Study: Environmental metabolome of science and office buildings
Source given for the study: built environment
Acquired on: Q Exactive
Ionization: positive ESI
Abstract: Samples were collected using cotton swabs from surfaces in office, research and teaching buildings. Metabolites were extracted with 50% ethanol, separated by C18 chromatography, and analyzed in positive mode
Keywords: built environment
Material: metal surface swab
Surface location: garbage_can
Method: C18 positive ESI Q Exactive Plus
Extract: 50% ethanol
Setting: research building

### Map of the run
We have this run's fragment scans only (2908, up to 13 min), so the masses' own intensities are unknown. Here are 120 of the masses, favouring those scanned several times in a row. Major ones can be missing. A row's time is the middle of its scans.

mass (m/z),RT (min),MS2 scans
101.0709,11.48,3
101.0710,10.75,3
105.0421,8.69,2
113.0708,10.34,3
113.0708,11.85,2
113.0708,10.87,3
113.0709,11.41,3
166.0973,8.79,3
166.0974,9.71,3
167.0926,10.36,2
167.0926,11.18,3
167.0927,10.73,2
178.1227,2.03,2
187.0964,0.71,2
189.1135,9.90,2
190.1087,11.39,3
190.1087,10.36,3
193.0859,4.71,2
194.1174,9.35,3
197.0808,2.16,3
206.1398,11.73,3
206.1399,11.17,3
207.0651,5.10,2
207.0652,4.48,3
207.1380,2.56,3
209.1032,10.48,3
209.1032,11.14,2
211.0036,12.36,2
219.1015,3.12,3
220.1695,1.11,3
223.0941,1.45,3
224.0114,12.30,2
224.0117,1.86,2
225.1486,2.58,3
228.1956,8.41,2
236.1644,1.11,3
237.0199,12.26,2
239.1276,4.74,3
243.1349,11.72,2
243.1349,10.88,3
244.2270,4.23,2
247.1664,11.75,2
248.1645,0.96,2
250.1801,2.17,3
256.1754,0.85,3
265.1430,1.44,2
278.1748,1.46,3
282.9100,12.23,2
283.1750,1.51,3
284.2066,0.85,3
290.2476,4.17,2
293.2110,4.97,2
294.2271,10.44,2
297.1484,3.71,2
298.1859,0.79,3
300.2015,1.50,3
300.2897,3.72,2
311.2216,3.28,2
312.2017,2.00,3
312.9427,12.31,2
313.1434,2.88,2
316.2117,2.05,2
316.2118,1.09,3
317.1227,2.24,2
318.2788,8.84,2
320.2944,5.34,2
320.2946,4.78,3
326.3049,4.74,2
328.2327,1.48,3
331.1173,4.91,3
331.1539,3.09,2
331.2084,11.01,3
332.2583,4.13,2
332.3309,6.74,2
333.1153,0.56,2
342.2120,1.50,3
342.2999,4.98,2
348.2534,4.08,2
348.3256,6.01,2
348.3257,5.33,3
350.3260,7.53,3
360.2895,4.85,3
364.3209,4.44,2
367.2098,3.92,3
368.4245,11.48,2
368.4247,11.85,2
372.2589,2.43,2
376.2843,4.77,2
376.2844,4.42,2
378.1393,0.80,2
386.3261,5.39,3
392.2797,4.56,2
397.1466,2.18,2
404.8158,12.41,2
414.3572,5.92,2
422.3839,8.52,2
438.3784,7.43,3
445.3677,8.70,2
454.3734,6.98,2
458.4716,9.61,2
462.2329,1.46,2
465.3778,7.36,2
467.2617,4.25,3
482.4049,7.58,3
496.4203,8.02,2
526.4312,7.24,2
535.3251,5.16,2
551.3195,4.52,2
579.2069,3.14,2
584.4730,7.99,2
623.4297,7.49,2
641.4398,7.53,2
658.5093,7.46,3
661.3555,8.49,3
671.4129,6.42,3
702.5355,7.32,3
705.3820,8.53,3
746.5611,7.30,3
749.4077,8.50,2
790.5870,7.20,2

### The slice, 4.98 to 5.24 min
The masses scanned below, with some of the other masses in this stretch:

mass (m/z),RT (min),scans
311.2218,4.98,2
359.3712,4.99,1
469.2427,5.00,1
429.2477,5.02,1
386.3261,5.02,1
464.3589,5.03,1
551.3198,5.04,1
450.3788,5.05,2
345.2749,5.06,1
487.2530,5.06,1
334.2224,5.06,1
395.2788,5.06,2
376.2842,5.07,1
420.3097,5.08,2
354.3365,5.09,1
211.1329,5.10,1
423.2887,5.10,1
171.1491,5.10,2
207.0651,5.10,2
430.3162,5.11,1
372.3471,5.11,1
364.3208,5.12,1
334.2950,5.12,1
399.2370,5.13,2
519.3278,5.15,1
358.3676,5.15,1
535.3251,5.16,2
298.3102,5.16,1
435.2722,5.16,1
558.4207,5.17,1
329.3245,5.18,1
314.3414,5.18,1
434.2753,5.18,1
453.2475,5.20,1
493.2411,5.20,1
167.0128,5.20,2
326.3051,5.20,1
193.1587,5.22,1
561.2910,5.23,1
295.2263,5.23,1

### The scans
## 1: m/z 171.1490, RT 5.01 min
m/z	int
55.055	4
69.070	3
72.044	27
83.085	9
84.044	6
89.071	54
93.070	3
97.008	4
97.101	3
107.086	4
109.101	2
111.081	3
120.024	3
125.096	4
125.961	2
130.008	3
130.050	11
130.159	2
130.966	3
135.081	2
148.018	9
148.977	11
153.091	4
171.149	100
Ion C9H19N2O+, likely [M+H]+ of C9H18N2O; structure open.
Fragment ions: 55.055 = C4H7+; 69.070 = C5H9+; 72.044 = C3H6NO+ (C6H13N lost); 83.085 = C6H11+ (C3H8N2O lost); 84.044 = C4H6NO+ (C5H13N lost); 89.071 = C3H9N2O+ (C6H10 lost); 93.070 = C7H9+; 97.101 = C7H13+ (C2H6N2O lost); 107.086 = C8H11+; 109.101 = C8H13+ (CH6N2O lost); 111.081 = C7H11O+ (C2H8N2 lost); 125.096 = C8H13O+ (CH6N2 lost); 171.149 = C9H19N2O+ (precursor)
Chance of each structure for C9H18N2O [M+H]+: 3-Cyclohexyl-1,1-dimethylurea, CN(C)C(=O)NC1CCCCC1 0.14; something else 0.86

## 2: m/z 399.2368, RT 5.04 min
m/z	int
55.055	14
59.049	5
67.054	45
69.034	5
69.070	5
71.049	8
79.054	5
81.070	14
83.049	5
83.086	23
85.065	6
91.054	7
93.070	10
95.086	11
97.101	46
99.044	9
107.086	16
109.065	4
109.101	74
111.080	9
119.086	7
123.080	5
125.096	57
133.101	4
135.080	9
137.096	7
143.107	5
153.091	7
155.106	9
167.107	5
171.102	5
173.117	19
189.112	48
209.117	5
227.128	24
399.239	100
Ion C21H35O7+, likely [M+H]+ of C21H34O7; structure open.
Fragment ions: 55.055 = C4H7+; 59.049 = C3H7O+; 67.054 = C5H7+; 69.034 = C4H5O+; 69.070 = C5H9+; 71.049 = C4H7O+; 79.054 = C6H7+; 81.070 = C6H9+; 83.049 = C5H7O+; 83.086 = C6H11+; 85.065 = C5H9O+; 91.054 = C7H7+; 93.070 = C7H9+; 95.086 = C7H11+; 97.101 = C7H13+; 99.044 = C5H7O2+; 107.086 = C8H11+; 109.065 = C7H9O+; 109.101 = C8H13+; 111.080 = C7H11O+; 119.086 = C9H11+; 123.080 = C8H11O+; 125.096 = C8H13O+; 133.101 = C10H13+; 135.080 = C9H11O+; 137.096 = C9H13O+; 143.107 = C8H15O2+; 153.091 = C9H13O2+; 155.106 = C9H15O2+; 167.107 = C10H15O2+; 171.102 = C9H15O3+; 173.117 = C9H17O3+; 189.112 = C9H17O4+; 209.117 = C12H17O3+; 227.128 = C12H19O4+; 399.239 = C21H35O7+ (precursor)

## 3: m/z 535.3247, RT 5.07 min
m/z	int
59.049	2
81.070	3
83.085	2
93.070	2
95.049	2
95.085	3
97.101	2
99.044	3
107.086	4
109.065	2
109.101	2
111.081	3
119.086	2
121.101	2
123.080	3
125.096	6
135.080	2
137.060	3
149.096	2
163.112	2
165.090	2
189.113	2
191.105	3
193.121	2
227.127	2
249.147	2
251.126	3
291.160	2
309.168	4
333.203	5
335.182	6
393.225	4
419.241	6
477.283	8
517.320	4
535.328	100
By mass alone: 163.112 C11H15O+, 149.096 C10H13O+, 137.060 C8H9O2+, 135.080 C9H11O+, 125.096 C8H13O+, 123.080 C8H11O+, 121.101 C9H13+, 119.086 C9H11+, 111.081 C7H11O+, 109.101 C8H13+, 109.065 C7H9O+, 107.086 C8H11+, 99.044 C5H7O2+, 97.101 C7H13+, 95.085 C7H11+, 95.049 C6H7O+, 93.070 C7H9+, 83.085 C6H11+, 81.070 C6H9+, 59.049 C3H7O+.

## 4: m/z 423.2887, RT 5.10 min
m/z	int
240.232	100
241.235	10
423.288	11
[M+H]+ of C20H42N2O5S; probably CCCCCCCCCCCC(=O)NCCC[N+](C)(C)CC(O)CS(=O)(=O)[O-] or a near isomer. Likely class: Fatty Acyls.
Fragment ions: 240.232 = C15H30NO+; 423.288 = C20H43N2O5S+ (precursor)

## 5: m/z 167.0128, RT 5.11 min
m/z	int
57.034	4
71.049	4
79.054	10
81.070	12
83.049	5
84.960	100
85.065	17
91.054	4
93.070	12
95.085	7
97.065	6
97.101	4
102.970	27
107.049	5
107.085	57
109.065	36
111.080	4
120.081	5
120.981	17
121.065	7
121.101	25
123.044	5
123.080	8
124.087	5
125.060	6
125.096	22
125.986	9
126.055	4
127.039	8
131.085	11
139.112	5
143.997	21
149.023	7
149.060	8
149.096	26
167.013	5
Reads as inorganic or metal-containing ion. This scan alone may not settle the call.

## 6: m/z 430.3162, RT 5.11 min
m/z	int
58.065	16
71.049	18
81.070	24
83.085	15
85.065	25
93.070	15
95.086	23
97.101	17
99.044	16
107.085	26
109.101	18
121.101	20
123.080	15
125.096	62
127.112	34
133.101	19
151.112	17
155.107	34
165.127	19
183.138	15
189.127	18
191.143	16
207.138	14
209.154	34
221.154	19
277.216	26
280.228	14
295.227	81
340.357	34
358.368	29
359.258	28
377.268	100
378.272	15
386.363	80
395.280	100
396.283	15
Ion C23H44NO6+, likely [M+NH4]+ of C23H40O6; structure open.
Fragment ions: 71.049 = C4H7O+; 81.070 = C6H9+; 83.085 = C6H11+; 85.065 = C5H9O+; 93.070 = C7H9+; 95.086 = C7H11+; 97.101 = C7H13+; 99.044 = C5H7O2+; 107.085 = C8H11+; 109.101 = C8H13+; 121.101 = C9H13+; 123.080 = C8H11O+; 125.096 = C8H13O+; 127.112 = C8H15O+; 133.101 = C10H13+; 151.112 = C10H15O+; 155.107 = C9H15O2+; 165.127 = C11H17O+; 183.138 = C11H19O2+; 189.127 = C13H17O+; 191.143 = C13H19O+; 207.138 = C13H19O2+; 209.154 = C13H21O2+; 221.154 = C14H21O2+; 280.228 = C17H30NO2+; 295.227 = C18H31O3+; 359.258 = C23H35O3+; 377.268 = C23H37O4+ (2 H2O + NH3 lost); 395.280 = C23H39O5+ (H2O + NH3 lost)

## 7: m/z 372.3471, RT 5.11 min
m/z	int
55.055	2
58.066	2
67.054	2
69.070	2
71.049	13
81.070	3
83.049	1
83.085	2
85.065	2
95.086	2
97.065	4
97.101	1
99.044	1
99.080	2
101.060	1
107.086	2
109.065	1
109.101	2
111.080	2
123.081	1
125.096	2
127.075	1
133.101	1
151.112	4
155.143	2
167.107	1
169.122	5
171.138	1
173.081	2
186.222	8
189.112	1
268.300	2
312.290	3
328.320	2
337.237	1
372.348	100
Best ion formula, uncertain: C22H46NO3+.
Fragment ions: 55.055 = C4H7+; 58.066 = C3H8N+; 67.054 = C5H7+; 69.070 = C5H9+; 71.049 = C4H7O+; 81.070 = C6H9+; 83.049 = C5H7O+; 83.085 = C6H11+; 85.065 = C5H9O+; 95.086 = C7H11+; 97.065 = C6H9O+; 97.101 = C7H13+; 99.044 = C5H7O2+; 99.080 = C6H11O+; 101.060 = C5H9O2+; 107.086 = C8H11+; 109.065 = C7H9O+; 109.101 = C8H13+; 111.080 = C7H11O+; 123.081 = C8H11O+; 125.096 = C8H13O+; 127.075 = C7H11O2+; 133.101 = C10H13+; 151.112 = C10H15O+; 155.143 = C10H19O+; 167.107 = C10H15O2+; 169.122 = C10H17O2+; 171.138 = C10H19O2+; 186.222 = C12H28N+; 268.300 = C18H38N+; 312.290 = C19H38NO2+ (C3H8O lost); 328.320 = C20H42NO2+ (C2H4O lost); 372.348 = C22H46NO3+ (precursor)

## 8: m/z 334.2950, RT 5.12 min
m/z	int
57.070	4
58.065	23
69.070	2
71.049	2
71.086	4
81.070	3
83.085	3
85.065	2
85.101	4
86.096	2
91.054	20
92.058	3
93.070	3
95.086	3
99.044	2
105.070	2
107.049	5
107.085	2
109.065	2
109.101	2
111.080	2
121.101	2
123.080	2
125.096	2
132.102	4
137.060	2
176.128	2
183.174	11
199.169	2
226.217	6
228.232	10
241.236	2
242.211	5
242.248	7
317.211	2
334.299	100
Candidate ion formulas, none certain: C18H40NO4+, score 0.79. Under C18H40NO4+: assigned product ions: 242.248 C15H32NO+, 228.232 C14H30NO+, 183.174 C12H23O+, 176.128 C8H18NO3+, 125.096 C8H13O+, 123.080 C8H11O+, 121.101 C9H13+, 111.080 C7H11O+, 109.101 C8H13+, 109.065 C7H9O+, 107.085 C8H11+, 107.049 C7H7O+, 105.070 C8H9+, 99.044 C5H7O2+, 95.086 C7H11+, 93.070 C7H9+, 91.054 C7H7+, 85.101 C6H13+, 85.065 C5H9O+, 83.085 C6H11+, 81.070 C6H9+, 71.086 C5H11+, 71.049 C4H7O+, 69.070 C5H9+, 57.070 C4H9+.

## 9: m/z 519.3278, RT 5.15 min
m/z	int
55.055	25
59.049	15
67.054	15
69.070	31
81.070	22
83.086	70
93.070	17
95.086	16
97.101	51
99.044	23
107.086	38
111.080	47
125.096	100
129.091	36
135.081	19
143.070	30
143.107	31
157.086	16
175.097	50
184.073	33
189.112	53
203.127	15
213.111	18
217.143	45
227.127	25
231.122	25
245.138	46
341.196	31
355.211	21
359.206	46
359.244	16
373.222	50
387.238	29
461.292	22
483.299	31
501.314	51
By mass alone: 157.086 C8H13O3+, 143.107 C8H15O2+, 143.070 C7H11O3+, 135.081 C9H11O+, 129.091 C7H13O2+, 125.096 C8H13O+, 111.080 C7H11O+, 107.086 C8H11+, 99.044 C5H7O2+, 97.101 C7H13+, 95.086 C7H11+, 93.070 C7H9+, 83.086 C6H11+, 81.070 C6H9+, 69.070 C5H9+, 67.054 C5H7+, 59.049 C3H7O+, 55.055 C4H7+. Candidate ion formulas, none certain: C28H48NaO7+, score 0.27.

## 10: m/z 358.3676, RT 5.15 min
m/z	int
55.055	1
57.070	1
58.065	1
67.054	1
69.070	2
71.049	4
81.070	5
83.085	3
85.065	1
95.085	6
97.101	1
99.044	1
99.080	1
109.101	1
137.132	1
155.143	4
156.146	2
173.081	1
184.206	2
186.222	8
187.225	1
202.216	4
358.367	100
Best ion formula, uncertain: C22H48NO2+.
Fragment ions: 55.055 = C4H7+; 57.070 = C4H9+; 58.065 = C3H8N+; 67.054 = C5H7+; 69.070 = C5H9+; 71.049 = C4H7O+; 81.070 = C6H9+; 83.085 = C6H11+; 85.065 = C5H9O+; 95.085 = C7H11+; 97.101 = C7H13+; 99.080 = C6H11O+; 109.101 = C8H13+; 137.132 = C10H17+; 155.143 = C10H19O+; 184.206 = C12H26N+; 186.222 = C12H28N+; 202.216 = C12H28NO+; 358.367 = C22H48NO2+ (precursor)

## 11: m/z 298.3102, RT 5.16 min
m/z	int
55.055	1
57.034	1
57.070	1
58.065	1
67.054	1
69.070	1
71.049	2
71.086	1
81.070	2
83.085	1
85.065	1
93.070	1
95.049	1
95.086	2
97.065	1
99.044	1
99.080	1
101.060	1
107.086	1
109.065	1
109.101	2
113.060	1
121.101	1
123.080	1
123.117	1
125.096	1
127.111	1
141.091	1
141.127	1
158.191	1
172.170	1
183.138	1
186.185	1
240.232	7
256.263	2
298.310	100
Best ion formula, uncertain: C19H40NO+.
Fragment ions: 55.055 = C4H7+; 57.034 = C3H5O+; 57.070 = C4H9+; 58.065 = C3H8N+; 67.054 = C5H7+; 69.070 = C5H9+; 71.049 = C4H7O+; 71.086 = C5H11+; 81.070 = C6H9+; 83.085 = C6H11+; 85.065 = C5H9O+; 93.070 = C7H9+; 95.086 = C7H11+; 97.065 = C6H9O+; 99.080 = C6H11O+; 107.086 = C8H11+; 109.101 = C8H13+; 121.101 = C9H13+; 123.117 = C9H15+; 125.096 = C8H13O+; 127.111 = C8H15O+; 141.127 = C9H17O+; 158.191 = C10H24N+; 172.170 = C10H22NO+; 186.185 = C11H24NO+; 240.232 = C15H30NO+ (C4H10 lost); 256.263 = C16H34NO+ (C3H6 lost); 298.310 = C19H40NO+ (precursor)

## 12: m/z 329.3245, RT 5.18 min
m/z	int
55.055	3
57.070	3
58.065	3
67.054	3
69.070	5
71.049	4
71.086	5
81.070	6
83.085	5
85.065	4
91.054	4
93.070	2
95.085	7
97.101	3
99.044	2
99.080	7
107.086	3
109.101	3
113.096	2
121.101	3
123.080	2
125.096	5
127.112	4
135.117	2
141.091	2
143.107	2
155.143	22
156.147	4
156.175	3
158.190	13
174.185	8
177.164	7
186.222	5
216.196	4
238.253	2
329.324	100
By mass alone: 127.112 C8H15O+, 125.096 C8H13O+, 123.080 C8H11O+, 121.101 C9H13+, 113.096 C7H13O+, 109.101 C8H13+, 107.086 C8H11+, 99.080 C6H11O+, 99.044 C5H7O2+, 97.101 C7H13+, 95.085 C7H11+, 93.070 C7H9+, 91.054 C7H7+, 85.065 C5H9O+, 83.085 C6H11+, 81.070 C6H9+, 71.086 C5H11+, 71.049 C4H7O+, 69.070 C5H9+, 67.054 C5H7+, 58.065 C3H8N+, 57.070 C4H9+, 55.055 C4H7+. Possible markers: 91.054 (benzyl or tropylium).

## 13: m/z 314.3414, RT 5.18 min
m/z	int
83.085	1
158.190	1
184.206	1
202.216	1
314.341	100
The ion is C20H44NO+.
Fragment ions: 83.085 = C6H11+; 158.190 = C10H24N+; 184.206 = C12H26N+; 202.216 = C12H28NO+; 314.341 = C20H44NO+ (precursor)

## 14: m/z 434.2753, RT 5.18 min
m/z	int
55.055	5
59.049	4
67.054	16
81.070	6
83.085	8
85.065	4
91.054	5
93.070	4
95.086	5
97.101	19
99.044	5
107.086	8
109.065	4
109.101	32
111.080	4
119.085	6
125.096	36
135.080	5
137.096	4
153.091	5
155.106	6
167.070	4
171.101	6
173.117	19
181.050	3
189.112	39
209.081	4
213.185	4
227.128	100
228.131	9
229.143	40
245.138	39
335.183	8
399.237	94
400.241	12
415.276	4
Ion C21H40NO8+, likely [M+NH4]+ of C21H36O8; structure open.
Fragment ions: 55.055 = C4H7+; 67.054 = C5H7+; 81.070 = C6H9+; 83.085 = C6H11+; 91.054 = C7H7+; 95.086 = C7H11+; 97.101 = C7H13+; 99.044 = C5H7O2+; 107.086 = C8H11+; 109.101 = C8H13+; 111.080 = C7H11O+; 119.085 = C9H11+; 125.096 = C8H13O+; 135.080 = C9H11O+; 137.096 = C9H13O+; 153.091 = C9H13O2+; 155.106 = C9H15O2+; 167.070 = C9H11O3+; 171.101 = C9H15O3+; 173.117 = C9H17O3+; 189.112 = C9H17O4+; 209.081 = C11H13O4+; 213.185 = C13H25O2+; 227.128 = C12H19O4+; 229.143 = C12H21O4+; 245.138 = C12H21O5+; 399.237 = C21H35O7+ (H2O + NH3 lost)

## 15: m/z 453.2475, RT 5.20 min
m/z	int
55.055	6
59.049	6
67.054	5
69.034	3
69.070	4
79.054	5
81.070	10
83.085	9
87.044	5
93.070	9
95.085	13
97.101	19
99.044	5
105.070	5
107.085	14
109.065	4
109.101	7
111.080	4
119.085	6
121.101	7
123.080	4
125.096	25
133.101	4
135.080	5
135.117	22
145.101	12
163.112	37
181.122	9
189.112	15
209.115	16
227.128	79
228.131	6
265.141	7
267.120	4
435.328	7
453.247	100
Best ion formula, uncertain: C24H37O8+. Another ion of the same compound would help confirm this.
Fragment ions: 55.055 = C4H7+; 59.049 = C3H7O+; 67.054 = C5H7+; 69.034 = C4H5O+; 69.070 = C5H9+; 79.054 = C6H7+; 81.070 = C6H9+; 83.085 = C6H11+; 87.044 = C4H7O2+; 93.070 = C7H9+; 95.085 = C7H11+; 97.101 = C7H13+; 99.044 = C5H7O2+; 105.070 = C8H9+; 107.085 = C8H11+; 109.065 = C7H9O+; 109.101 = C8H13+; 111.080 = C7H11O+; 119.085 = C9H11+; 121.101 = C9H13+; 123.080 = C8H11O+; 125.096 = C8H13O+; 133.101 = C10H13+; 135.080 = C9H11O+; 135.117 = C10H15+; 145.101 = C11H13+; 163.112 = C11H15O+; 181.122 = C11H17O2+; 189.112 = C9H17O4+; 227.128 = C12H19O4+; 453.247 = C24H37O8+ (precursor)

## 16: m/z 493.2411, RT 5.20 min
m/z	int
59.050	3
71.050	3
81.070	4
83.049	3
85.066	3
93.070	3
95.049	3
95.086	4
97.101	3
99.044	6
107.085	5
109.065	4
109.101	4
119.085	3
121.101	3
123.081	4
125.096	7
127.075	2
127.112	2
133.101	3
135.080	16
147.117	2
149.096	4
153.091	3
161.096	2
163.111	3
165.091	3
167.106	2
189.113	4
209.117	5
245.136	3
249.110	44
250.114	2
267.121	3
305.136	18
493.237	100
By mass alone: 163.111 C11H15O+, 149.096 C10H13O+, 147.117 C11H15+, 135.080 C9H11O+, 133.101 C10H13+, 127.112 C8H15O+, 127.075 C7H11O2+, 125.096 C8H13O+, 123.081 C8H11O+, 121.101 C9H13+, 119.085 C9H11+, 109.101 C8H13+, 109.065 C7H9O+, 107.085 C8H11+, 99.044 C5H7O2+, 97.101 C7H13+, 95.086 C7H11+, 95.049 C6H7O+, 93.070 C7H9+, 83.049 C5H7O+, 81.070 C6H9+. Candidate ion formulas, none certain: C24H38NaO9+, score 0.18.

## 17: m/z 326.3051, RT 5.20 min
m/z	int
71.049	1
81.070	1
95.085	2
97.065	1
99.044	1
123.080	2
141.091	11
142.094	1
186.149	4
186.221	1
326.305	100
The ion is C20H40NO2+.
Fragment ions: 71.049 = C4H7O+; 81.070 = C6H9+; 95.085 = C7H11+; 97.065 = C6H9O+; 99.044 = C5H7O2+; 123.080 = C8H11O+; 141.091 = C8H13O2+; 186.149 = C10H20NO2+; 186.221 = C12H28N+; 326.305 = C20H40NO2+ (precursor)

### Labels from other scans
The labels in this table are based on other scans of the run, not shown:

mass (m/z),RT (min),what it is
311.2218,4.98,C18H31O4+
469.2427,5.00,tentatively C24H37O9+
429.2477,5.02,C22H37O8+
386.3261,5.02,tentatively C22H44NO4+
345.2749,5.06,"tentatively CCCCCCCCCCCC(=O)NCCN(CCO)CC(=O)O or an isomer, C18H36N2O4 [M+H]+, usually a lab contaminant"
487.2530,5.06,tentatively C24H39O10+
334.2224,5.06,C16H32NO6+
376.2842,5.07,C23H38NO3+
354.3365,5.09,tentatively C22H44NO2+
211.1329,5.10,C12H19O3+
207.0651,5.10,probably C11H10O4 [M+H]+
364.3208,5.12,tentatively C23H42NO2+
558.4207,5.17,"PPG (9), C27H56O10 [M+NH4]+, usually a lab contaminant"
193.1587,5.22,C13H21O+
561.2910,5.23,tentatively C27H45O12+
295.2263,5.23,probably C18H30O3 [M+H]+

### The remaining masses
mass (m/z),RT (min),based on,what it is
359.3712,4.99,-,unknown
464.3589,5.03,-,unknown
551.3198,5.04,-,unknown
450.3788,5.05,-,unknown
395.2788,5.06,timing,probably [M+H-H2O]+ of the molecule that gives 430.3162 (C23H40O6)
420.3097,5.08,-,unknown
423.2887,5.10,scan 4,"likely CCCCCCCCCCCC(=O)NCCC[N+](C)(C)CC(O)CS(=O)(=O)[O-] or an isomer, C20H42N2O5S [M+H]+, usually a lab contaminant"
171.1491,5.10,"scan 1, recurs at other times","probably C9H18N2O [M+H]+ (perhaps background, or a peak's tail)"
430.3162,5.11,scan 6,probably C23H40O6 [M+NH4]+
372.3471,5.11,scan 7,tentatively C22H46NO3+
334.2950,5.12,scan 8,unknown
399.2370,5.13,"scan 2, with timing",probably [M+H-H2O]+ of the molecule that gives 434.2753 (C21H36O8)
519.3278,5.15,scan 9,unknown
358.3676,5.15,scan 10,tentatively C22H48NO2+
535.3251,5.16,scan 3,unknown
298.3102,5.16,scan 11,tentatively C19H40NO+
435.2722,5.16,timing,probably [M+Na]+ of the molecule that gives 430.3162 (C23H40O6)
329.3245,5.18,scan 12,unknown
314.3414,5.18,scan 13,C20H44NO+
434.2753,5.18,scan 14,probably C21H36O8 [M+NH4]+
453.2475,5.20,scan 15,tentatively C24H37O8+
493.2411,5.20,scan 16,unknown
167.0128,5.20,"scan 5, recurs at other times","probably an inorganic or metal-containing ion (perhaps background, or a peak's tail)"
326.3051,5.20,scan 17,C20H40NO2+

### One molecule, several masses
- At 5.11 min, 3 masses probably come from one molecule, C23H40O6: 430.3162 [M+NH4]+, 435.2722 [M+Na]+ and 395.2788 [M+H-H2O]+.
- At 5.18 min, 2 masses probably come from one molecule, C21H36O8: 434.2753 [M+NH4]+ and 399.2370 [M+H-H2O]+.